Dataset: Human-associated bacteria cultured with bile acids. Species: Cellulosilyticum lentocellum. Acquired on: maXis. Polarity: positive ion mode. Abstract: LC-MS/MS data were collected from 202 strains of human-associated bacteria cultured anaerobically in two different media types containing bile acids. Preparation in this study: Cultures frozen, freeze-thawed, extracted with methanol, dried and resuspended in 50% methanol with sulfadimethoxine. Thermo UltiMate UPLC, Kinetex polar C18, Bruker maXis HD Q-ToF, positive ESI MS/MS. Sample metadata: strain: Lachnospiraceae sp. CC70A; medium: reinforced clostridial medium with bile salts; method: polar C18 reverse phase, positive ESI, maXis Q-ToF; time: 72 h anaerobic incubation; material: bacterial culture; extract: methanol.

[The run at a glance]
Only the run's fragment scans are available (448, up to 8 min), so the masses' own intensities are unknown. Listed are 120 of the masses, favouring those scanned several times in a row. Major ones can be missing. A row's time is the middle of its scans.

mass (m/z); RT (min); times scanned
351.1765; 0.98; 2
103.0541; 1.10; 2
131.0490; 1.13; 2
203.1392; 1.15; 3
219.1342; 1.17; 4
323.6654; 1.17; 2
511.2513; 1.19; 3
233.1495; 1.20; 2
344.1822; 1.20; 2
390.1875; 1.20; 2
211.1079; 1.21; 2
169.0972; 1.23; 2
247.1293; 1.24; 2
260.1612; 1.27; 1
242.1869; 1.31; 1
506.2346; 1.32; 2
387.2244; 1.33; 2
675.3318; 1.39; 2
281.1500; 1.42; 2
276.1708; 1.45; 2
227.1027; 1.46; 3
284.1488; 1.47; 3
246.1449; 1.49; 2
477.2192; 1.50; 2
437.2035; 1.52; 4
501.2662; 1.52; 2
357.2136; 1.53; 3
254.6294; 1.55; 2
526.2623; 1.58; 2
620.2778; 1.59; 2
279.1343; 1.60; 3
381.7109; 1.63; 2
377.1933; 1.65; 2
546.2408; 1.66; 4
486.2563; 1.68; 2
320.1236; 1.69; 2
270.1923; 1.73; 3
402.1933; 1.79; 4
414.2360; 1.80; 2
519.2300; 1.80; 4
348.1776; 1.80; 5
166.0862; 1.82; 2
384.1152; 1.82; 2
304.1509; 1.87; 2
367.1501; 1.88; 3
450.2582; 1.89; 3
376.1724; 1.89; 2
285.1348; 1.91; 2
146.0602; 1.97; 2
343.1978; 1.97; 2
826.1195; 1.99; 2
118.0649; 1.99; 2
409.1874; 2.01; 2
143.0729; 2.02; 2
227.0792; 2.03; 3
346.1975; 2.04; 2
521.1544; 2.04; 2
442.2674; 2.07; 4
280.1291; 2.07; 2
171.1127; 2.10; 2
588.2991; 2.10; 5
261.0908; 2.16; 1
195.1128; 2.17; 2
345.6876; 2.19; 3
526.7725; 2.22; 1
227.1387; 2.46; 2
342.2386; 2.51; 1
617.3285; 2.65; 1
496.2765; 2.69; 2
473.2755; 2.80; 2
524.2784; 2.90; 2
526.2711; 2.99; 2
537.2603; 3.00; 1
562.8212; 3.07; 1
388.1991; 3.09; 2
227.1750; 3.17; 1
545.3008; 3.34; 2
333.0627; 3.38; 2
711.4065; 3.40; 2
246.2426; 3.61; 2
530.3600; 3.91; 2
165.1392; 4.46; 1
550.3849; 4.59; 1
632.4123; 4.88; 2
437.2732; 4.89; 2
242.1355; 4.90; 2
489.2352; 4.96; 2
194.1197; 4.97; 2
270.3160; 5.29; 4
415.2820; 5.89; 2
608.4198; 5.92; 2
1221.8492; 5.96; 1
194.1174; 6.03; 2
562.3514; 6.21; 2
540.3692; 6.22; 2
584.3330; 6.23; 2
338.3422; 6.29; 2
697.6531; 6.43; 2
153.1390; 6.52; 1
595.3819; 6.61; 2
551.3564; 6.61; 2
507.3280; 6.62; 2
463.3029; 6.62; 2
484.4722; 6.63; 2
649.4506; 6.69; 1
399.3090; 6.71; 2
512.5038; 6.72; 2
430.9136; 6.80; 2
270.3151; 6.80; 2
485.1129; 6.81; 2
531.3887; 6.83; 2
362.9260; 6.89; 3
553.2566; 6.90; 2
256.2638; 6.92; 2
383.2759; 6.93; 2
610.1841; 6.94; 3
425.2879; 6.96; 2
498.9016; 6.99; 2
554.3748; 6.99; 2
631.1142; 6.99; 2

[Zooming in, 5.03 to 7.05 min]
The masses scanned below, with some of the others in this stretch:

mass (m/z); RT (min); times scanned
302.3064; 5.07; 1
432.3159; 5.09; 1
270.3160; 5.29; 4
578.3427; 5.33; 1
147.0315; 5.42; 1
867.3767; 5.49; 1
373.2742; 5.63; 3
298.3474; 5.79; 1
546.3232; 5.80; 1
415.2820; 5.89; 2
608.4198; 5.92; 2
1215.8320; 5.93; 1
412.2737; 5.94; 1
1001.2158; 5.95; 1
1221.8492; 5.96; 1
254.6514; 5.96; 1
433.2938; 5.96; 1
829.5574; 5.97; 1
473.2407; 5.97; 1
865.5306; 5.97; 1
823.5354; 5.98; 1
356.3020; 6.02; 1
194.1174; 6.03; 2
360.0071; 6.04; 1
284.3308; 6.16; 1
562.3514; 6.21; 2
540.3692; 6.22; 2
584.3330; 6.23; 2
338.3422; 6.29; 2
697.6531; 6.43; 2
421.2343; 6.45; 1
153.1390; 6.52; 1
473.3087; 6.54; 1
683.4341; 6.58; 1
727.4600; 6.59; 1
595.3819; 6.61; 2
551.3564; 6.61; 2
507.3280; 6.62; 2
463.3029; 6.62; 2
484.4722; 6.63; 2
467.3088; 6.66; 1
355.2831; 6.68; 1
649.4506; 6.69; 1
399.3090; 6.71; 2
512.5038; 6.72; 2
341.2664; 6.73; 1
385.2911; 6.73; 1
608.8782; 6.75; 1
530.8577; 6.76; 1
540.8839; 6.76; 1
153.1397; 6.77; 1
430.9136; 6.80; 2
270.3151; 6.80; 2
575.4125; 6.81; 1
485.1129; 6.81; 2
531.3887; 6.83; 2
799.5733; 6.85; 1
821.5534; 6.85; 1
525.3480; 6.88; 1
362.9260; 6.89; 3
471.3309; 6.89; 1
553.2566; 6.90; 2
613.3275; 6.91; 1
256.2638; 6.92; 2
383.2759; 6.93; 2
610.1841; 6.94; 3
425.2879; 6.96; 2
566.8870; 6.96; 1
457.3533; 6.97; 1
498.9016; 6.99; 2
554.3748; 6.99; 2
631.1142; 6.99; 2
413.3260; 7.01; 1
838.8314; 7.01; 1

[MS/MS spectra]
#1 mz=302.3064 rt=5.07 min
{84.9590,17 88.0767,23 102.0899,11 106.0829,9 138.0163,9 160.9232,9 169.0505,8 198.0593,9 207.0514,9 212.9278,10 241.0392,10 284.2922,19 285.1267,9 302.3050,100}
Best ion formula, uncertain: C18H40NO2+.

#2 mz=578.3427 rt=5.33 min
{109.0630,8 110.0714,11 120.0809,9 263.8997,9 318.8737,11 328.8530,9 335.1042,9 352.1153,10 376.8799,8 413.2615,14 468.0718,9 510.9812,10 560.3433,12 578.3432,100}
Best ion formula, uncertain: C33H49NNaO6+. Another ion of the same compound would help confirm this.

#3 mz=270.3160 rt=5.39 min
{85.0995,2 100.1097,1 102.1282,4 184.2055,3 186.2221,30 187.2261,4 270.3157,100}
Composition C18H40N+; not identified further. This scan alone may not settle the call.
Peak assignments:
  270.3157 C18H40N+ precursor
  186.2221 C12H28N+ loss of C6H12
  184.2055 C12H26N+ loss of C6H14
  102.1282 C6H16N+ loss of C12H24

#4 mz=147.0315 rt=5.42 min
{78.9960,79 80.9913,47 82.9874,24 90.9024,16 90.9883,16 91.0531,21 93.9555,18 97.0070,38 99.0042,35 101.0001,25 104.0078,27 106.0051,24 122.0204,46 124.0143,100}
Formula: undetermined. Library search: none.

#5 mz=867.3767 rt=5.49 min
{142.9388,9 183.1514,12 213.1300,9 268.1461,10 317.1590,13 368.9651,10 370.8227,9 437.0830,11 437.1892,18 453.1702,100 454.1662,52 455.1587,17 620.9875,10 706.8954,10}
Best ion formula, uncertain: C44H60NaO16+.
Peak assignments:
  455.1587 C14H31O16+
  453.1702 C29H25O5+
  317.1590 C15H25O7+
  268.1461 C18H20O2+•

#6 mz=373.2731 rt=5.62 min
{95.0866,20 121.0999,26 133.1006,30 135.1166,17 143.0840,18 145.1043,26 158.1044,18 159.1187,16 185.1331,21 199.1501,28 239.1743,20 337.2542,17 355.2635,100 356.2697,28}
Composition C24H37O3+; not identified further.

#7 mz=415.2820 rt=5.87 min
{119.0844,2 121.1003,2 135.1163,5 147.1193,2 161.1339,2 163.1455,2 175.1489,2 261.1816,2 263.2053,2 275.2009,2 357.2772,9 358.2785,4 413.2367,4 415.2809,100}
Likely Deoxycholic acid, CC(CCC(=O)O)C1CCC2C3CCC4CC(O)CCC4(C)C3CC(O)C12C or a close isomer (C24H40O4, [M+Na]+).
Peak assignments:
  415.2809 C24H40NaO4+ precursor
  275.2009 C18H27O2+ loss of C6H13NaO2
  261.1816 C15H26NaO2+ loss of C9H14O2
  175.1489 C13H19+
  135.1163 C10H15+
  121.1003 C9H13+
Structure candidates for C24H40O4 [M+Na]+, most likely first:
  Deoxycholic acid, CC(CCC(=O)O)C1CCC2C3CCC4CC(O)CCC4(C)C3CC(O)C12C 0.33
  CC(CCC(=O)O)C1CCC2C3CCC4CC(O)CCC4(C)C3C(O)CC12C 0.08
  CC(CCC(=O)O)C1CC(O)C2C3CCC4CC(O)CCC4(C)C3CCC12C 0.04
  Avideoxycholic acid, CC(CCC(=O)O)C1C(O)CC2C3CCC4CC(O)CCC4(C)C3CCC21C 0.04
  1beta,3alpha-Dihydroxy-5beta-cholan-24-oic Acid, CC(CCC(=O)O)C1CCC2C3CCC4CC(O)CC(O)C4(C)C3CCC12C 0.03
  not listed 0.48

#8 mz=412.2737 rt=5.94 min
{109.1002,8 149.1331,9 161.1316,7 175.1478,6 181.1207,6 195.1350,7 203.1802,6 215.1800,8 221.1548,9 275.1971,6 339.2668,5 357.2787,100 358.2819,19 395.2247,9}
By mass alone: 161.1316 C12H17+, 149.1331 C11H17+. Formula: undetermined. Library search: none.

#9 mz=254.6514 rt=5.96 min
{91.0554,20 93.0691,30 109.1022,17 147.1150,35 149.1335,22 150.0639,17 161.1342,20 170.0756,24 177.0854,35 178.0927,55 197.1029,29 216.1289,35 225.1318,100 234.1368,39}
Formula: undetermined. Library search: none.

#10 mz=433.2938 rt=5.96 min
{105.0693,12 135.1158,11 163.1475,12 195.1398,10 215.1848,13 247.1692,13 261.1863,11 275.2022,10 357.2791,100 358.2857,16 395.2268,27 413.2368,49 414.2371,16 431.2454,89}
Best ion formula, uncertain: C24H42NaO5+. Another ion of the same compound would help confirm this.

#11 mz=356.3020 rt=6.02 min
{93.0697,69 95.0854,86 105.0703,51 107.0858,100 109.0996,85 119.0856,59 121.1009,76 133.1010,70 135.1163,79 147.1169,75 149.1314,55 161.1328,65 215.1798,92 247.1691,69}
By mass alone: 161.1328 C12H17+, 147.1169 C11H15+, 135.1163 C10H15+, 133.1010 C10H13+, 121.1009 C9H13+, 119.0856 C9H11+, 107.0858 C8H11+, 105.0703 C8H9+, 95.0854 C7H11+, 93.0697 C7H9+. Formula: undetermined. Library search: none.

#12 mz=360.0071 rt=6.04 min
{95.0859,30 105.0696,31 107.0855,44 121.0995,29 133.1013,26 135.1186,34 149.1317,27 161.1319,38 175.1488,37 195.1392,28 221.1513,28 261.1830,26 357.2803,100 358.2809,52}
By mass alone: 149.1317 C11H17+, 133.1013 C10H13+, 107.0855 C8H11+, 105.0696 C8H9+, 95.0859 C7H11+. Formula: undetermined. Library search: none.

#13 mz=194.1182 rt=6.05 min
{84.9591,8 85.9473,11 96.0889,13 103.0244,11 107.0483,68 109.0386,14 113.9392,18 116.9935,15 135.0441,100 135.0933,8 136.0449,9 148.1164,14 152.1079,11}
Composition C11H16NO2+; not identified further. This scan alone may not settle the call.
Peak assignments:
  152.1079 C9H14NO+ loss of C2H2O
  135.0441 C8H7O2+ loss of C3H9N
  107.0483 C7H7O+ loss of C4H9NO
Structure candidates, most likely first:
  (4-carboxyphenyl)methyl-trimethylazanium, C[N+](C)(C)Cc1ccc(C(=O)O)cc1 as [M]+ 0.13
  2-phenyl-2-(trimethylazaniumyl)acetate, C[N+](C)(C)C(C(=O)[O-])c1ccccc1 as [M+H]+ 0.03
  C[N+](C)(C)CC(=O)c1ccc(O)cc1 as [M]+ (in silico) 0.03
  not listed 0.81

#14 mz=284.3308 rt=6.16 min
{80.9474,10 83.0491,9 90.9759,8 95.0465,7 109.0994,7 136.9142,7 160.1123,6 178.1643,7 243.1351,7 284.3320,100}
Best ion formula, uncertain: C19H42N+.

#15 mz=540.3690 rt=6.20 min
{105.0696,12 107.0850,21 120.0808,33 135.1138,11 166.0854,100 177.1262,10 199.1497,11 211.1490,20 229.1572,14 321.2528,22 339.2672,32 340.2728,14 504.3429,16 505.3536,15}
Tentatively Phe-DCA, CC(CCC(=O)NC(Cc1ccccc1)C(=O)O)C1CCC2C3CCC4CC(O)CCC4(C)C3CC(O)C12C (C33H49NO5, [M+H]+). Class: Steroids and steroid derivatives.
Peak assignments:
  505.3536 C33H47NO3+•
  339.2672 C24H35O+
  211.1490 C16H19+
  166.0854 C9H12NO2+
  120.0808 C8H10N+
  107.0850 C8H11+
  105.0696 C8H9+
Structure candidates for C33H49NO5 [M+H]+, most likely first:
  Phe-DCA, CC(CCC(=O)NC(Cc1ccccc1)C(=O)O)C1CCC2C3CCC4CC(O)CCC4(C)C3CC(O)C12C 0.67
  Phenylalanine conjugated chenodeoxycholic acid, CC(CCC(=O)NC(Cc1ccccc1)C(=O)O)C1CCC2C3C(O)CC4CC(O)CCC4(C)C3CCC12C 0.04
  not listed 0.29

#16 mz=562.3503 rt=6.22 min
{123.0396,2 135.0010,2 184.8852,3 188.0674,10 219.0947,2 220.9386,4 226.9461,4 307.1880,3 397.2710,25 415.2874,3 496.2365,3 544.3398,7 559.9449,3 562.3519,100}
Comes out with scan 15, and together they fit one molecule, C33H49NO5, as [M+H]+ there and [M+Na]+ here. Likely Phe-DCA, CC(CCC(=O)NC(Cc1ccccc1)C(=O)O)C1CCC2C3CCC4CC(O)CCC4(C)C3CC(O)C12C or a close isomer (C33H49NO5, [M+Na]+). Class: Steroids and steroid derivatives.
Peak assignments:
  562.3519 C33H49NNaO5+ precursor
  544.3398 C33H47NNaO4+ loss of H2O
  397.2710 C24H38NaO3+ loss of C9H11NO2
  307.1880 C16H28NaO4+
  188.0674 C9H11NNaO2+

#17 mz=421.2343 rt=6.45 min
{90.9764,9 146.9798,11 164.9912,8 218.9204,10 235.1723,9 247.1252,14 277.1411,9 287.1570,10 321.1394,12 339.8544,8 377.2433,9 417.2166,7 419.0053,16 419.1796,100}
Composition C18H39NaO7P+; not identified further. This scan alone may not settle the call. Some main peaks are unassigned, so the spectrum may be mixed.

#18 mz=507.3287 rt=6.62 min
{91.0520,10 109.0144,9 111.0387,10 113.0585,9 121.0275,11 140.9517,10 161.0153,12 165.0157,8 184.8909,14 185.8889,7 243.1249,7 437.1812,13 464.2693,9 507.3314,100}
Best ion formula, uncertain: C29H47O7+. This scan alone may not settle the call.

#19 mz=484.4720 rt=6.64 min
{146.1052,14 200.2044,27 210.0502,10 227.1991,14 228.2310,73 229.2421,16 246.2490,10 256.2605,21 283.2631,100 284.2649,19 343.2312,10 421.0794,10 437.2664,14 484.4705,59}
Best ion formula, uncertain: C30H62NO3+.
Peak assignments:
  484.4705 C30H62NO3+ precursor
  283.2631 C18H35O2+
  228.2310 C14H30NO+
  227.1991 C14H27O2+

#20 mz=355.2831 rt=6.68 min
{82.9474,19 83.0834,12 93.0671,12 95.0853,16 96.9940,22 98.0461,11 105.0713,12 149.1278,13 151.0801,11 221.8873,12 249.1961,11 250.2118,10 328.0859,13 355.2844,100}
Best ion formula, uncertain: C21H39O4+. This scan alone may not settle the call. Some main peaks are unassigned, so the spectrum may be mixed.

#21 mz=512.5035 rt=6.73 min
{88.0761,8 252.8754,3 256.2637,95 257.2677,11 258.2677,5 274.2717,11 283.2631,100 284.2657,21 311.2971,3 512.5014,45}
Composition C32H66NO3+; not identified further. This scan alone may not settle the call.
Peak assignments:
  512.5014 C32H66NO3+ precursor
  283.2631 C18H35O2+
  256.2637 C16H34NO+
  88.0761 C4H10NO+

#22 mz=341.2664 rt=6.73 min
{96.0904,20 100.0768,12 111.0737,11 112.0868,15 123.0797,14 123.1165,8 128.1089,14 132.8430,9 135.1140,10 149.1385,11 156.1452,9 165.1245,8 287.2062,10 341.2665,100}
Best ion formula, uncertain: C20H37O4+. This scan alone may not settle the call.

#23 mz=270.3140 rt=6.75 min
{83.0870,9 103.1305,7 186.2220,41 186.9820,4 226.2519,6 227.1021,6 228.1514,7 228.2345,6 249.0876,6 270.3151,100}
Composition C18H40N+; not identified further. This scan alone may not settle the call.

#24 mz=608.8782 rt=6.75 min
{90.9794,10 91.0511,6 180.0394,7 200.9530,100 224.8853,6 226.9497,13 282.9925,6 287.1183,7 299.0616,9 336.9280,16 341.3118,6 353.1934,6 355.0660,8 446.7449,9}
Likely inorganic or metal-containing ion. This scan alone may not settle the call.

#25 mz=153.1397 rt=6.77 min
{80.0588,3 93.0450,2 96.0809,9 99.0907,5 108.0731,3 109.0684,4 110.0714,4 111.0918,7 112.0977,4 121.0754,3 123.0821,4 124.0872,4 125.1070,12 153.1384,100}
Composition C9H17N2+; not identified further. This scan alone may not settle the call.

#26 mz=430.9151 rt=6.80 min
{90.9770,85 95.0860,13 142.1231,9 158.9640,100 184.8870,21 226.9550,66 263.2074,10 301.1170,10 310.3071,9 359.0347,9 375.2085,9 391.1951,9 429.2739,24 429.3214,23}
Likely salt cluster ion. This scan alone may not settle the call.

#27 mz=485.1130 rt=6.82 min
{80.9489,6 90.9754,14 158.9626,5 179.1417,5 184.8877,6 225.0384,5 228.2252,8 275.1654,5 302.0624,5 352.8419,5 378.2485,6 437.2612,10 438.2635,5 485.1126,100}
Composition C23H21F3N2NaO3S+; not identified further. Another ion of the same compound would help confirm this.

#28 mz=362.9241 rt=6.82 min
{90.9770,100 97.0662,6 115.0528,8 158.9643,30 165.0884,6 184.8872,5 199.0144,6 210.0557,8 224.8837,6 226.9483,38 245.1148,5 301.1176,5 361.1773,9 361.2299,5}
Likely salt cluster ion.

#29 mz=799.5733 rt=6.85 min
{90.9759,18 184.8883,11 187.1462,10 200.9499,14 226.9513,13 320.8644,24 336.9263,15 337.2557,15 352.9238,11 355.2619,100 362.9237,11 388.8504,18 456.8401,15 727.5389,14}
Best ion formula, uncertain: C48H79O9+. This scan alone may not settle the call. Some main peaks are unassigned, so the spectrum may be mixed.

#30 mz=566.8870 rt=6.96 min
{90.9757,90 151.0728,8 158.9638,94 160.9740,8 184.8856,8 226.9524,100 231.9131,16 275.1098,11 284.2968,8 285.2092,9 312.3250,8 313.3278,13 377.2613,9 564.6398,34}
Likely salt cluster ion. This scan alone may not settle the call.

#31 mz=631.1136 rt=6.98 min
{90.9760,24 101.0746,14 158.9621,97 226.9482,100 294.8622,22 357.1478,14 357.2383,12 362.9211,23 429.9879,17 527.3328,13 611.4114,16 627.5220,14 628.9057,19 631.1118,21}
Likely inorganic or metal-containing ion.

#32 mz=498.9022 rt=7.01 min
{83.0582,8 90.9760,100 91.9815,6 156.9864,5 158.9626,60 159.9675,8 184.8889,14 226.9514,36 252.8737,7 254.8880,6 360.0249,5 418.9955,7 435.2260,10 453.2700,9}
Likely salt cluster ion.

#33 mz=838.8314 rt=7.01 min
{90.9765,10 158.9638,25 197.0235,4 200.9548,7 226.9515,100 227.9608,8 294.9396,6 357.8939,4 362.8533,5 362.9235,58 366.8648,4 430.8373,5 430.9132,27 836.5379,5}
Likely salt cluster ion: C9H8O17F12P2Na7+.

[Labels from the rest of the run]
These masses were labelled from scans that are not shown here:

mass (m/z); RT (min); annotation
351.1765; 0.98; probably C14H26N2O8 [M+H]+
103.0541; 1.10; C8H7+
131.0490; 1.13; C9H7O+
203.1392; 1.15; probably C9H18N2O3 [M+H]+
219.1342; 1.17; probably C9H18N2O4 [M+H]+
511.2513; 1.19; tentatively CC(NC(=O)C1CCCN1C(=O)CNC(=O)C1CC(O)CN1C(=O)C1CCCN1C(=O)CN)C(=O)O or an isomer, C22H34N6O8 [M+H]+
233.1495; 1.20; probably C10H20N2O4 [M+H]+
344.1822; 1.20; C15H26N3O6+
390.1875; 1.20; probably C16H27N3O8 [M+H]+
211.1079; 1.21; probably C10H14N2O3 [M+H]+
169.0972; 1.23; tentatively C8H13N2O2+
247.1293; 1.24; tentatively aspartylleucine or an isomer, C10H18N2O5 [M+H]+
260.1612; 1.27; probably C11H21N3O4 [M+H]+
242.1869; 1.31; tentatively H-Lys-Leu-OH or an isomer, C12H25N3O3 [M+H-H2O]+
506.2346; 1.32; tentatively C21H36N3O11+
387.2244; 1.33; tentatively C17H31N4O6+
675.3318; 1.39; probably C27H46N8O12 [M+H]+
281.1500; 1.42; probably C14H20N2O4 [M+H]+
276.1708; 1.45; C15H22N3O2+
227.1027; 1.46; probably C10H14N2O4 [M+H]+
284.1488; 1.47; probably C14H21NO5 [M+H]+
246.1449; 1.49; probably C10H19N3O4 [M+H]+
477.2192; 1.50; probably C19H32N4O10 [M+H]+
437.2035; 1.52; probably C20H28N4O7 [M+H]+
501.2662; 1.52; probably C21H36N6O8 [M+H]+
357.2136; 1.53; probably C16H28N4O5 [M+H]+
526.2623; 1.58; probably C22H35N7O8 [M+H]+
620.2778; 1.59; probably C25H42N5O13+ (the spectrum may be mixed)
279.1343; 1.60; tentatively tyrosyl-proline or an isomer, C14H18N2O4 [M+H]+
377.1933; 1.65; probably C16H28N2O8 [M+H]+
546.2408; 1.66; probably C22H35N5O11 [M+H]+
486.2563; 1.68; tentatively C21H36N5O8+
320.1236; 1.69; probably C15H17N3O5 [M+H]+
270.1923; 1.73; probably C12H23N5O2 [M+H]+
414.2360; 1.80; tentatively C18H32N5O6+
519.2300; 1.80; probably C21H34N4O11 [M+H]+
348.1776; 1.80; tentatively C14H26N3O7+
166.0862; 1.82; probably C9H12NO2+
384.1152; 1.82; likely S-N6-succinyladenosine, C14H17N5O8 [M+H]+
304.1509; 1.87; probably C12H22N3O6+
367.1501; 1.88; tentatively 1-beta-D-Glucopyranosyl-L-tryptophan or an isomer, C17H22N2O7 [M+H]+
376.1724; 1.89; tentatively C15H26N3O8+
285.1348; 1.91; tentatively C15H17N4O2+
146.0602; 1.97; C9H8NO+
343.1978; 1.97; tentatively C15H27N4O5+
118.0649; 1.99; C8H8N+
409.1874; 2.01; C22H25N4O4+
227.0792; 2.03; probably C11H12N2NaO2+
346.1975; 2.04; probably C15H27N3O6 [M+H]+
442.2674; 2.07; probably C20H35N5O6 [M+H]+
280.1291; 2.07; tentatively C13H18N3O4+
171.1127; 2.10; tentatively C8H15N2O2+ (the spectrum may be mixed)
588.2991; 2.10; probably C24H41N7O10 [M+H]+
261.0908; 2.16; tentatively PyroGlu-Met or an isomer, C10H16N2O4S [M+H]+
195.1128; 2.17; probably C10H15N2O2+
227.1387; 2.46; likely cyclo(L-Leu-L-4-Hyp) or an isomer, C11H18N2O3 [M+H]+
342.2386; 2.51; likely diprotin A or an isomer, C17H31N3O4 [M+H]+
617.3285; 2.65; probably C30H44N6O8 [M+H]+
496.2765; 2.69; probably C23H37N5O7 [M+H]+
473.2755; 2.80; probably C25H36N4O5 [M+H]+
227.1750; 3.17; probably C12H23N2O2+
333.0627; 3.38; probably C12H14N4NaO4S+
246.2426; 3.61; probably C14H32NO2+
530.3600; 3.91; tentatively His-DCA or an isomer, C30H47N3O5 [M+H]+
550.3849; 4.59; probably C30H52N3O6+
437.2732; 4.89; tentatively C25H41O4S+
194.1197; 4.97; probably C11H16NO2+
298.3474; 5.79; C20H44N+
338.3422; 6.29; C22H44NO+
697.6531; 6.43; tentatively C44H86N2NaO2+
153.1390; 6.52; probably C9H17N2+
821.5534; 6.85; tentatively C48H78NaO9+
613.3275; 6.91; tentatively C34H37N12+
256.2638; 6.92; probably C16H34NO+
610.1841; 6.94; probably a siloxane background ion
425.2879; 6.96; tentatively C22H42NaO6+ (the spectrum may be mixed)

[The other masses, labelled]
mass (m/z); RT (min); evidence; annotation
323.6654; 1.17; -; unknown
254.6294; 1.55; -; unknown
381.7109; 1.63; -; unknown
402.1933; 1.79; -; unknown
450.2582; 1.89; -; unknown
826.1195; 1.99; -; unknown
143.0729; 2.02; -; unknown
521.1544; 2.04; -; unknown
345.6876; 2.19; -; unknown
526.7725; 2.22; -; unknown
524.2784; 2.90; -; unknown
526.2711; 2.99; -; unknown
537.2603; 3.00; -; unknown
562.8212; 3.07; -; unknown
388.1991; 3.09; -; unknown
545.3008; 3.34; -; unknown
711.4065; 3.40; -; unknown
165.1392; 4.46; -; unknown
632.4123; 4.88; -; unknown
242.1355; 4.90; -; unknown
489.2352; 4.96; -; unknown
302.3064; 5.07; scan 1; tentatively C18H40NO2+
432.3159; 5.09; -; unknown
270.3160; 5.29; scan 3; probably C18H40N+
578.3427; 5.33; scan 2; tentatively C33H49NNaO6+
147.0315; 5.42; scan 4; unknown
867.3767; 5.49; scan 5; tentatively C44H60NaO16+
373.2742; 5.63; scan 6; probably C24H37O3+
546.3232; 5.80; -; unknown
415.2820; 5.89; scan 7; likely Deoxycholic acid or an isomer, C24H40O4 [M+Na]+
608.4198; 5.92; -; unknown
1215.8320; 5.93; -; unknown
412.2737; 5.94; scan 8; unknown
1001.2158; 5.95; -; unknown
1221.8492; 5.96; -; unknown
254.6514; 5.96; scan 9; unknown
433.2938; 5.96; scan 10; tentatively C24H42NaO5+
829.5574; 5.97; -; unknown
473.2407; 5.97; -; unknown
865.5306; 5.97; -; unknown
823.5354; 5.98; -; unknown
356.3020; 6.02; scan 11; unknown
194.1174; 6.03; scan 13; probably C11H16NO2+
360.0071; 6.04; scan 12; unknown
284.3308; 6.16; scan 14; tentatively C19H42N+
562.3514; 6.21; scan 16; likely Phe-DCA or an isomer, C33H49NO5 [M+Na]+
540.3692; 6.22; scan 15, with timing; probably [M+H]+ of the molecule that gives 562.3514 (likely Phe-DCA or an isomer)
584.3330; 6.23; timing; probably [M+2Na-H]+ of the molecule that gives 562.3514 (likely Phe-DCA or an isomer)
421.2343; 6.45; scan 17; probably C18H39NaO7P+ (the spectrum may be mixed)
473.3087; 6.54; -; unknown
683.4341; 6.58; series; likely a PEG-type polymer or detergent, one of a series with steps of C2H4O
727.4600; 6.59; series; likely a PEG-type polymer or detergent, one of a series with steps of C2H4O
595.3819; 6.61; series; likely a PEG-type polymer or detergent, one of a series with steps of C2H4O
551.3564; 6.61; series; likely a PEG-type polymer or detergent, one of a series with steps of C2H4O
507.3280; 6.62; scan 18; tentatively C29H47O7+, in a PEG-type series, so probably a contaminant
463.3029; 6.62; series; likely a PEG-type polymer or detergent, one of a series with steps of C2H4O
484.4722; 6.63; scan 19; tentatively C30H62NO3+
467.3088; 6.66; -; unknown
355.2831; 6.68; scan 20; tentatively C21H39O4+ (the spectrum may be mixed)
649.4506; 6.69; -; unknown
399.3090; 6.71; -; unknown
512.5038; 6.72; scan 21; probably C32H66NO3+
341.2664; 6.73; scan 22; tentatively C20H37O4+
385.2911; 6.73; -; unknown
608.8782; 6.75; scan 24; probably an inorganic or metal-containing ion
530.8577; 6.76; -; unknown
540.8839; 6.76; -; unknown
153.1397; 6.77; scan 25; probably C9H17N2+
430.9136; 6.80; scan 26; probably a salt cluster ion
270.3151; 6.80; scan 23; probably C18H40N+
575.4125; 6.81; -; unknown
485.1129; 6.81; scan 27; probably C23H21F3N2NaO3S+
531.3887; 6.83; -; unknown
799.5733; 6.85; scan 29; tentatively C48H79O9+ (the spectrum may be mixed)
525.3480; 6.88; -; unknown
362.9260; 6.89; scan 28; probably a salt cluster ion
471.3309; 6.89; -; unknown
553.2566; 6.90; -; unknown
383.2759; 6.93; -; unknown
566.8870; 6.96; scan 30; probably a salt cluster ion
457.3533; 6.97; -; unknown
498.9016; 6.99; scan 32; probably a salt cluster ion
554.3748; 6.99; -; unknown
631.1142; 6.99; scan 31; probably an inorganic or metal-containing ion
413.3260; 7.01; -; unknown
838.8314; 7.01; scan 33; probably a salt cluster ion

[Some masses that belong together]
- At 6.21 min, 3 masses probably come from one molecule, likely Phe-DCA or an isomer (C33H49NO5): 562.3514 [M+Na]+, 540.3692 [M+H]+ and 584.3330 [M+2Na-H]+.